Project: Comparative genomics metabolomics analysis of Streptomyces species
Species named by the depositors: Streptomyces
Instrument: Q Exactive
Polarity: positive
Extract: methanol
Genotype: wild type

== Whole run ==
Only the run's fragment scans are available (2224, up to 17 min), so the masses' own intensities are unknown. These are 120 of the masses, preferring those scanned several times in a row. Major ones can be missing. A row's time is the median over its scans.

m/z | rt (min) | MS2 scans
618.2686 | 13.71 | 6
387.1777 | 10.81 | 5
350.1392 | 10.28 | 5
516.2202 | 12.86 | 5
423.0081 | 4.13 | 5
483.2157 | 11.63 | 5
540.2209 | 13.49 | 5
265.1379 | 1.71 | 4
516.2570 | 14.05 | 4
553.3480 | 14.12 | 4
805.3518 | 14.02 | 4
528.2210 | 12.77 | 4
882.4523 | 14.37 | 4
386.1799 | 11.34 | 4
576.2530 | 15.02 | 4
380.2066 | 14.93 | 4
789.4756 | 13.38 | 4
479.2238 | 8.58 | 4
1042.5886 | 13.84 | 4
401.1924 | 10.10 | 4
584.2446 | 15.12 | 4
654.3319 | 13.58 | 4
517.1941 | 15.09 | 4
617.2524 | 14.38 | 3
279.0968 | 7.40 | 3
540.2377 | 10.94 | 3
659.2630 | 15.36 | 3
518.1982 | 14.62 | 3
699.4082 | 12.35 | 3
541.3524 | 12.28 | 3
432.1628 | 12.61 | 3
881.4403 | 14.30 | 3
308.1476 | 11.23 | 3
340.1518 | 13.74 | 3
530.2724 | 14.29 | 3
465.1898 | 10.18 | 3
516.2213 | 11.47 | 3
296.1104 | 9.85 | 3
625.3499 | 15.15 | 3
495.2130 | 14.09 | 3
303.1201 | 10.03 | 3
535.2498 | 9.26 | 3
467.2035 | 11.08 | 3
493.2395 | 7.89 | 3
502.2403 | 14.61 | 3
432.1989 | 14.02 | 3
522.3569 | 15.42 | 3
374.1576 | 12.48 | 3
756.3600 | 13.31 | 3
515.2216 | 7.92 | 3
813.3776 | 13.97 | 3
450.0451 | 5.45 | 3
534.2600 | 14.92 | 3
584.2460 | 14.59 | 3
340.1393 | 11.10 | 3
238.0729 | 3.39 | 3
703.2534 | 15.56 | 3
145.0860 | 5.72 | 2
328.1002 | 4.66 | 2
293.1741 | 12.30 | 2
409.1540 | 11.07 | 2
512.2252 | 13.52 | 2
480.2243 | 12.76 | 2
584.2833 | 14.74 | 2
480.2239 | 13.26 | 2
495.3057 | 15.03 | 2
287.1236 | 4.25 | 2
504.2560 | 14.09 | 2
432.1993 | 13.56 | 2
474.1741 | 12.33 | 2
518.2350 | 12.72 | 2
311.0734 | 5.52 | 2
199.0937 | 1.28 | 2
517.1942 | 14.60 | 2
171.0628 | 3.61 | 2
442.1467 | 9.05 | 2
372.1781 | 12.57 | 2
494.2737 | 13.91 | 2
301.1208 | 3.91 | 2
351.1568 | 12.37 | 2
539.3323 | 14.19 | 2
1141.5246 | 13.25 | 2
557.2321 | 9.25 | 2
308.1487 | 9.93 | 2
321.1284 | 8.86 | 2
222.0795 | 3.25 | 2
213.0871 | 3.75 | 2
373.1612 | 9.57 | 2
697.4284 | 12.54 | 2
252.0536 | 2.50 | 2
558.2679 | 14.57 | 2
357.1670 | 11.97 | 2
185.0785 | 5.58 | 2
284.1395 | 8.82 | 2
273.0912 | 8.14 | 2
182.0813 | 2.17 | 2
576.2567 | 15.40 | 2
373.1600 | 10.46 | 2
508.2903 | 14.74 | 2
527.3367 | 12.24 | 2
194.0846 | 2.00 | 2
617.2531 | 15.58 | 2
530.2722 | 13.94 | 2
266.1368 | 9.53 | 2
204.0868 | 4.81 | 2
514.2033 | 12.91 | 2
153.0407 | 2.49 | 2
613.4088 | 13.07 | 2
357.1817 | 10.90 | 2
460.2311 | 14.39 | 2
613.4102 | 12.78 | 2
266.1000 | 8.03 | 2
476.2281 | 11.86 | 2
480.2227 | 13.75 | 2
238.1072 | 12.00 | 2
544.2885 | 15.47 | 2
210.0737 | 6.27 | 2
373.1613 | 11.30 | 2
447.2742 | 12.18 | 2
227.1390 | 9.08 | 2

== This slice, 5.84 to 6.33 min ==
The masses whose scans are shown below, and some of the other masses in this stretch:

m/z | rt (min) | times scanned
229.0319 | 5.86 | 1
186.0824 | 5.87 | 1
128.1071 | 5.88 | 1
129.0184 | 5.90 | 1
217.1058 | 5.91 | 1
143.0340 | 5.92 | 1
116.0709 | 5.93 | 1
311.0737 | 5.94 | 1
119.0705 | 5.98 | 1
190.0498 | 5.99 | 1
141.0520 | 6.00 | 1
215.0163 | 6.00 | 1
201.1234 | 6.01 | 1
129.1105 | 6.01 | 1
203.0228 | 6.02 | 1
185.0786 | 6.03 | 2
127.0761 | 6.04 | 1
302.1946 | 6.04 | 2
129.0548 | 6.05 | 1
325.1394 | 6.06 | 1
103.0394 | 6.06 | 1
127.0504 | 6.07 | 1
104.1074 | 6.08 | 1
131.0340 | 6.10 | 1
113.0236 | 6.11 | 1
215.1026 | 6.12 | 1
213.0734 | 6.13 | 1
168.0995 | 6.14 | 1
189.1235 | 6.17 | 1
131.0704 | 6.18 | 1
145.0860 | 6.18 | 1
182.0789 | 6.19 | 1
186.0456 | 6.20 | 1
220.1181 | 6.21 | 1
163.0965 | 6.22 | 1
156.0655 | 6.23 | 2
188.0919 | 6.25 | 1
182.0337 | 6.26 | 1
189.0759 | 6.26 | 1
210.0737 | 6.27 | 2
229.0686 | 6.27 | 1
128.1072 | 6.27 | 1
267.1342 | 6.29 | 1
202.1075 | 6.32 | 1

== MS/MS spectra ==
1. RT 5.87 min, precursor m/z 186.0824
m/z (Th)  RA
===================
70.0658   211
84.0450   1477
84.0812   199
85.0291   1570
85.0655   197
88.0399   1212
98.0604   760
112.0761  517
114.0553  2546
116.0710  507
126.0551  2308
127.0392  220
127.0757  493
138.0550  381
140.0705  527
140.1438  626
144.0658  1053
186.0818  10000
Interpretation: Small ions: 112.0761 C6H10NO+.

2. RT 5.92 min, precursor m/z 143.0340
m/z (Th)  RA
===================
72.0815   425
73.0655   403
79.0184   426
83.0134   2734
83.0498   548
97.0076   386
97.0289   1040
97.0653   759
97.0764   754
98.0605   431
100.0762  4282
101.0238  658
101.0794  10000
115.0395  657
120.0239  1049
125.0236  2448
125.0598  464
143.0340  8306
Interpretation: Neutral losses: H2O to 125.0236, CH2O2 to 97.0289, C2H4O2 to 83.0134. Assigned product ions: 125.0236 C6H5O3+, 101.0238 C4H5O3+, 97.0289 C5H5O2+, 83.0134 C4H3O2+. Likely formula C6H6O4 ([M+H]+, ion C6H7O4+).

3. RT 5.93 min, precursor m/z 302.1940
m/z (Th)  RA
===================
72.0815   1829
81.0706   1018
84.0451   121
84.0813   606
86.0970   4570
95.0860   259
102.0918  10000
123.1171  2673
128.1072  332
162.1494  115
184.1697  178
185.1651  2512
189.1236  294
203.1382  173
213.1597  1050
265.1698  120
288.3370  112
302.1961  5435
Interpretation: Fragments: 123.1171 C9H15+, 102.0918 C5H12NO+, 86.0970 C5H12N+, 84.0813 C5H10N+, 81.0706 C6H9+, 72.0815 C4H10N+. Likely formula C15H27NO5 ([M+H]+, ion C15H28NO5+). Estimated probability 0.70.
Possible structures for C15H27NO5 [M+H]+ (probability):
  18% CC1(C)CC(OC(=O)CCC(=O)O)CC(C)(C)N1CCO
  5% CCON1C(C)(C)CC(OC(=O)CCC(=O)O)CC1(C)C
  77% not listed

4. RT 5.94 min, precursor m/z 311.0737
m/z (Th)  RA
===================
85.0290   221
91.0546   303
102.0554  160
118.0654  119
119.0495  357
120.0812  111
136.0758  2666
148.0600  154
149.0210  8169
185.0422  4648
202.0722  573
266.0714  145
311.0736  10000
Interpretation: Fragment formulas: 185.0422 C6H10NaO5+, 149.0210 C6H6NaO3+, 119.0495 C8H7O+. Likely formula C12H16O8 ([M+Na]+, ion C12H16NaO8+). Estimated probability 0.98.
Possible structures for C12H16O8 [M+Na]+ (probability):
  10% Glucosylisomaltol, CC(=O)c1occc1OC1OC(CO)C(O)C(O)C1O
  9% Cc1occc(=O)c1OC1OC(CO)C(O)C(O)C1O
  81% not listed

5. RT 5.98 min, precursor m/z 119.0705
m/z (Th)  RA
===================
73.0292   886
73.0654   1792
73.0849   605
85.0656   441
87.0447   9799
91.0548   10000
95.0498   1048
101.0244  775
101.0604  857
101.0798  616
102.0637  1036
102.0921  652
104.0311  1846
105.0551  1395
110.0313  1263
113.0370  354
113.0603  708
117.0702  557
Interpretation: Neutral losses: CH4O to 87.0447, CH2O2 to 73.0654. Assigned ions: 105.0551 C4H9O3+, 87.0447 C4H7O2+, 73.0654 C4H9O+, 73.0292 C3H5O2+. Likely formula C5H10O3 ([M+H]+, ion C5H11O3+).

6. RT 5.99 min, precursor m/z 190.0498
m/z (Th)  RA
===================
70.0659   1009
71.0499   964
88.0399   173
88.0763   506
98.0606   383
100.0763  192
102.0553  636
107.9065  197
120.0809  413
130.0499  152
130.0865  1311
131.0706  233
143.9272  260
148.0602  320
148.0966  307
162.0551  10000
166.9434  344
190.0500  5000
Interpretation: Likely formula C10H7NO3 ([M+H]+, ion C10H8NO3+). Estimated probability 0.93.

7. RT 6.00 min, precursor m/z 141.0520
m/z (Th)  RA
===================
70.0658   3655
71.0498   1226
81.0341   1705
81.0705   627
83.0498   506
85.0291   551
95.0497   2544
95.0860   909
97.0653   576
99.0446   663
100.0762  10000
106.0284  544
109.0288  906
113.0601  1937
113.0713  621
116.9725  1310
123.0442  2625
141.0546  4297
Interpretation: Appears at about the same time as scan 5, and together they fit one molecule, C5H10O3, as [M+H]+ there and [M+Na]+ here. Going by this scan only: Small ions: 99.0446 C5H7O2+, 85.0291 C4H5O2+, 71.0498 C4H7O+.

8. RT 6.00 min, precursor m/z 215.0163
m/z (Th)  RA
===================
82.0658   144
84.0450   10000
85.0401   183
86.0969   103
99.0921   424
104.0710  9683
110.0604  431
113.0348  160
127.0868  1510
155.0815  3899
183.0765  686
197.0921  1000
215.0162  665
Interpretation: Ion formula probably C6H8NaO7+. This ion alone may not settle the call. Some main peaks are unassigned, so the spectrum may be mixed.

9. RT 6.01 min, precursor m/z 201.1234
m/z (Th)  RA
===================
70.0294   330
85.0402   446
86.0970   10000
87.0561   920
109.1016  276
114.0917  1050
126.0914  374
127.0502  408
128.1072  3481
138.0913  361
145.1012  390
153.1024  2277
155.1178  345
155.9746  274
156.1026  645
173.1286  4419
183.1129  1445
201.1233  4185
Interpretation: Peaks explained: 173.1286 C8H17N2O2+, 153.1024 C8H13N2O+, 128.1072 C7H14NO+, 86.0970 C5H12N+. Ion formula C9H17N2O3+; adduct and structure open. Estimated probability 1.00.

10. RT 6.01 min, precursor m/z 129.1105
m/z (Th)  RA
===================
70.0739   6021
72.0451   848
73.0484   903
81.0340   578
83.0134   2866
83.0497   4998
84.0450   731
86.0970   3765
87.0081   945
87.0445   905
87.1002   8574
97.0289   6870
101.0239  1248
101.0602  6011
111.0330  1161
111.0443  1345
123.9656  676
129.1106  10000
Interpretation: Neutral losses: C2H2O to 87.1002, C4H8 to 73.0484. Ion formula probably C7H14NO+. The selected precursor is its M+1 isotope peak.

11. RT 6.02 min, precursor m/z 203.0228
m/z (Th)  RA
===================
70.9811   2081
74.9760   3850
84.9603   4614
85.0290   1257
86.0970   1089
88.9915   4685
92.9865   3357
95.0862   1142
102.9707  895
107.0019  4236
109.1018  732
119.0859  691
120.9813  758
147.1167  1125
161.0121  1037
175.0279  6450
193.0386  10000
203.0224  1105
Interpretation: Probably not a sample metabolite as such: calcium adduct ion, CaC6H11O5+. Estimated probability 0.71.

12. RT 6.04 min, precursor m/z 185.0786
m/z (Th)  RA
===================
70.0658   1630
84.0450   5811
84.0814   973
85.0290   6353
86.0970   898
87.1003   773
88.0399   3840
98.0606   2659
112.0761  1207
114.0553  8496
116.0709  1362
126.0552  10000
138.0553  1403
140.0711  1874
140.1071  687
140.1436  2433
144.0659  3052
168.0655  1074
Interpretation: Small ions: 144.0659 C6H10NO3+, 140.0711 C7H10NO2+, 138.0553 C7H8NO2+, 126.0552 C6H8NO2+, 114.0553 C5H8NO2+.

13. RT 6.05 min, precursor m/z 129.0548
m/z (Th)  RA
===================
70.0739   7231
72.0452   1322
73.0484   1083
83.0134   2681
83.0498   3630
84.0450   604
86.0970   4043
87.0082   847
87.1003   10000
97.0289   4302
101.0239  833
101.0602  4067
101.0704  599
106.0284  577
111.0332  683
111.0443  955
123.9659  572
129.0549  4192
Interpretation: Neutral losses: CO to 101.0602, CH4O to 97.0289, CH2O2 to 83.0498, C2H6O to 83.0134. Small ions: 111.0443 C6H7O2+, 101.0602 C5H9O2+, 97.0289 C5H5O2+, 83.0498 C5H7O+, 83.0134 C4H3O2+.

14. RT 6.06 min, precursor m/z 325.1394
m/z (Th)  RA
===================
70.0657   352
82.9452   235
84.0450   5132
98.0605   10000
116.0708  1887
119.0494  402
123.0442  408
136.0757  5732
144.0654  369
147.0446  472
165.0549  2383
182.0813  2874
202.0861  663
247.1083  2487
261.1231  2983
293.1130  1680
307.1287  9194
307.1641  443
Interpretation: Peaks explained: 307.1287 C15H19N2O5+, 98.0605 C5H8NO+. Likely formula C15H20N2O6 ([M+H]+, ion C15H21N2O6+). Estimated probability 1.00.

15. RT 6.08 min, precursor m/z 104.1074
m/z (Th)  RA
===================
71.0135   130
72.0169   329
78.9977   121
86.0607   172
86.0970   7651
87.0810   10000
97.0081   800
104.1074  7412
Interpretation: Ion formula C5H14NO+; adduct and structure open. Estimated probability 0.99.

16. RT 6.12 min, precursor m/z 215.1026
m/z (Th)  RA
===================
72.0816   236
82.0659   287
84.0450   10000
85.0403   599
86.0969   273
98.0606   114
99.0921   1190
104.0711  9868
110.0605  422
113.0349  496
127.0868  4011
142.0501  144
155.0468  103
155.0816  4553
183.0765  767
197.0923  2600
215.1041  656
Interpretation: Assigned ions: 197.0923 C9H13N2O3+, 155.0816 C7H11N2O2+, 127.0868 C6H11N2O+, 104.0711 C4H10NO2+, 99.0921 C5H11N2+, 84.0450 C4H6NO+. Likely formula C9H14N2O4 ([M+H]+, ion C9H15N2O4+). Estimated probability 0.82.
Possible structures for C9H14N2O4 [M+H]+ (probability):
  19% COC(=O)C(C)NC(=O)C1CCC(=O)N1
  81% not listed

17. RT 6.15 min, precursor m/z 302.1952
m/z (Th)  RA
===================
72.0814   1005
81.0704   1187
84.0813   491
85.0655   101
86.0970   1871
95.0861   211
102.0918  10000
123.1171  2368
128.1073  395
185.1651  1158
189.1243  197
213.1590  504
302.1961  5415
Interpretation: Assigned product ions: 123.1171 C9H15+, 102.0918 C5H12NO+, 86.0970 C5H12N+. Likely formula C15H27NO5 ([M+H]+, ion C15H28NO5+). Estimated probability 0.70.
Possible structures for C15H27NO5 [M+H]+ (probability):
  18% CC1(C)CC(OC(=O)CCC(=O)O)CC(C)(C)N1CCO
  5% CCON1C(C)(C)CC(OC(=O)CCC(=O)O)CC1(C)C
  77% not listed

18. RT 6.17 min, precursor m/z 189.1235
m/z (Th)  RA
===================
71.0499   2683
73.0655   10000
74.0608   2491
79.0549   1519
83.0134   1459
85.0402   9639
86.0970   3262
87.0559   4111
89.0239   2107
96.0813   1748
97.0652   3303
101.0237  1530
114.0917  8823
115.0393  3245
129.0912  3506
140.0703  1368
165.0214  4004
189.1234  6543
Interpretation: Ion formula C8H17N2O3+; adduct and structure open. Estimated probability 0.99.

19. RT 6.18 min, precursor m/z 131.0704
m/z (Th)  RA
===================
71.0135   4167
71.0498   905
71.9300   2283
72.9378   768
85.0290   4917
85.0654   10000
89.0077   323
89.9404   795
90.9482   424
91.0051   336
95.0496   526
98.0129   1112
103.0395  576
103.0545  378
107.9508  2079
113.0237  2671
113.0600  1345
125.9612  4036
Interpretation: Neutral losses: H2O to 113.0600, CH2O2 to 85.0654, C2H6O to 85.0290. Fragment formulas: 85.0654 C5H9O+, 85.0290 C4H5O2+, 71.0135 C3H3O2+. Likely formula C6H10O3 ([M+H]+, ion C6H11O3+). Estimated probability 0.85.

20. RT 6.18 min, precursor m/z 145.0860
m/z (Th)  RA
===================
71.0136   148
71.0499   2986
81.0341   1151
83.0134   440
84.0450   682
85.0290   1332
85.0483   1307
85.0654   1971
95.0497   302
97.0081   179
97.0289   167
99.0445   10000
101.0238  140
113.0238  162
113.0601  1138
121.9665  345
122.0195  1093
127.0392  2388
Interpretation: Assigned product ions: 113.0601 C6H9O2+, 99.0445 C5H7O2+, 85.0654 C5H9O+, 85.0290 C4H5O2+, 81.0341 C5H5O+, 71.0499 C4H7O+. Likely formula C7H12O3 ([M+H]+, ion C7H13O3+). Estimated probability 0.98.
Possible structures for C7H12O3 [M+H]+ (probability):
  26% Ethyl levulinate, CCOC(=O)CCC(C)=O
  74% not listed

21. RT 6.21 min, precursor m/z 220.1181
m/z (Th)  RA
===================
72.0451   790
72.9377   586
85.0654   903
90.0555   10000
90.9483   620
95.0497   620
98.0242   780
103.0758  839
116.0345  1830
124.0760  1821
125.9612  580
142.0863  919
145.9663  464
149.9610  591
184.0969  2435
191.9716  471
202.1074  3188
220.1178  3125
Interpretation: Assigned ions: 202.1074 C9H16NO4+, 90.0555 C3H8NO2+. [M+H]+, C9H17NO5, CC(C)(CO)C(O)C(=O)NCCC(=O)O, pantothenic acid [level 2]

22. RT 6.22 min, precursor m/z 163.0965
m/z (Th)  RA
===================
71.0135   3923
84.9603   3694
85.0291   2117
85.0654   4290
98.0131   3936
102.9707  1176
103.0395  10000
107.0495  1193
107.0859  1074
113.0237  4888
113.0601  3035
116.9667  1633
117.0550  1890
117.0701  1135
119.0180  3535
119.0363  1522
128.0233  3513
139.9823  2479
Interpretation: Neutral losses: C2H6O to 117.0550. Fragment formulas: 113.0601 C6H9O2+, 103.0395 C4H7O3+, 85.0654 C5H9O+, 71.0135 C3H3O2+. Likely formula C7H14O4 ([M+H]+, ion C7H15O4+).

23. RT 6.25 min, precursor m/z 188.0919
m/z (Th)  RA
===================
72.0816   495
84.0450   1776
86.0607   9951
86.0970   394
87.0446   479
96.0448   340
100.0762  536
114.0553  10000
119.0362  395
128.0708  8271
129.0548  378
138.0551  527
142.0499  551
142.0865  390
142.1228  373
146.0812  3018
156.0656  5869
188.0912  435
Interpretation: Fragments: 156.0656 C7H10NO3+, 146.0812 C6H12NO3+, 128.0708 C6H10NO2+, 114.0553 C5H8NO2+, 86.0607 C4H8NO+, 84.0450 C4H6NO+. Ion formula C8H14NO4+; adduct and structure open. Estimated probability 1.00.

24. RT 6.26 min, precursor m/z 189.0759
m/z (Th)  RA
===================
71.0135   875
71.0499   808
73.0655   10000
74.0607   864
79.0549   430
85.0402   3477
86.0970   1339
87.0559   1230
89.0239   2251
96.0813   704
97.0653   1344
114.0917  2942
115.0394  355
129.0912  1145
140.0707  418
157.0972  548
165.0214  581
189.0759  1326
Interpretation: Small ions: 97.0653 C6H9O+, 89.0239 C3H5O3+, 87.0559 C3H7N2O+, 85.0402 C3H5N2O+, 73.0655 C4H9O+.

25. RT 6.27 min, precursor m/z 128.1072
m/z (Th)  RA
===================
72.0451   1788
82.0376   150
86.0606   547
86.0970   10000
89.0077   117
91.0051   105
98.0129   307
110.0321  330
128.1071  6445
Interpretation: Ion formula C7H14NO+; adduct and structure open. Estimated probability 1.00.

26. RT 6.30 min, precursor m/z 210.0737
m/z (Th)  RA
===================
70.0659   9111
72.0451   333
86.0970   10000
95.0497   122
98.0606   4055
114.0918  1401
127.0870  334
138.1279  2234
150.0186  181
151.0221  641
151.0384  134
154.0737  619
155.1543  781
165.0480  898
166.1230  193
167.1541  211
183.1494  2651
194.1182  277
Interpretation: Ion formula C8H13NNaO4+; adduct and structure open. This ion alone may not settle the call. Estimated probability 0.97.

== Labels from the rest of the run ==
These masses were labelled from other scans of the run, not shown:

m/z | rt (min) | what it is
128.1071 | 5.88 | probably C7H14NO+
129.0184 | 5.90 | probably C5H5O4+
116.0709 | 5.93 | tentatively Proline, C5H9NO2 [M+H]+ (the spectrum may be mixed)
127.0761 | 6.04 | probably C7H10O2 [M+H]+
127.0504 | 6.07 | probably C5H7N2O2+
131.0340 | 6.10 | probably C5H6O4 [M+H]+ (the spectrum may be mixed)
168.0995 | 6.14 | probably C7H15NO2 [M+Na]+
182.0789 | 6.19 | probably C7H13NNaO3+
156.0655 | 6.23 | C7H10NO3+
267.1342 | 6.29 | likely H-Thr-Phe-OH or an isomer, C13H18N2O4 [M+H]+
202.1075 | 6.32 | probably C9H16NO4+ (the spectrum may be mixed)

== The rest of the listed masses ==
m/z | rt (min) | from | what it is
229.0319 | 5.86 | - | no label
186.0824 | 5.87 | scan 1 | no label
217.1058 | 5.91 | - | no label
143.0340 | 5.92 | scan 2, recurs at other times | probably C6H6O4 [M+H]+ (perhaps background, or a peak's tail)
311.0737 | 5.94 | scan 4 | probably C12H16O8 [M+Na]+
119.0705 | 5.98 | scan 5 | probably C5H10O3 [M+H]+
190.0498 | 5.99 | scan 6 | probably C10H7NO3 [M+H]+
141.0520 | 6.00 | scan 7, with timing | probably [M+Na]+ of the molecule that gives 119.0705 (C5H10O3)
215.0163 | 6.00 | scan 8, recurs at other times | tentatively C6H8NaO7+ (the spectrum may be mixed) (perhaps background, or a peak's tail)
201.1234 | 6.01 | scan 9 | C9H17N2O3+
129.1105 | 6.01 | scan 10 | perhaps an isotope peak of C7H14NO+
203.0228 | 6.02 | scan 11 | probably a calcium adduct ion
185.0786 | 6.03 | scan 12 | no label
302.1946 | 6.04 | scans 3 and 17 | probably C15H27NO5 [M+H]+
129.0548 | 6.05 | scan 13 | no label
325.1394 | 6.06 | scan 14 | probably C15H20N2O6 [M+H]+
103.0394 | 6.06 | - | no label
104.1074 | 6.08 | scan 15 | C5H14NO+
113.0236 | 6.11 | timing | probably [M+H-H2O]+ of the molecule that gives 131.0340 (C5H6O4)
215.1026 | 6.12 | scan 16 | probably C9H14N2O4 [M+H]+
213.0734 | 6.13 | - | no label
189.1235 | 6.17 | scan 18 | C8H17N2O3+
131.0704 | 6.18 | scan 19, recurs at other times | probably C6H10O3 [M+H]+ (perhaps background, or a peak's tail)
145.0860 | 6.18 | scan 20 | probably C7H12O3 [M+H]+
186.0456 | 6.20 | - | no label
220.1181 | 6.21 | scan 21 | putatively pantothenic acid, C9H17NO5 [M+H]+
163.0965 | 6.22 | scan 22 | probably C7H14O4 [M+H]+
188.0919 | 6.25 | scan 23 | C8H14NO4+
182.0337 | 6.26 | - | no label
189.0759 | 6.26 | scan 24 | no label
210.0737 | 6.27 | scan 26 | probably C8H13NNaO4+
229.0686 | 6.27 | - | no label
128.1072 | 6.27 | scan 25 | C7H14NO+

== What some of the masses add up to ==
- At 5.98 min, 2 masses probably come from one molecule, C5H10O3: 119.0705 [M+H]+ and 141.0520 [M+Na]+.
- At 6.10 min, 2 masses probably come from one molecule, C5H6O4: 131.0340 [M+H]+ and 113.0236 [M+H-H2O]+.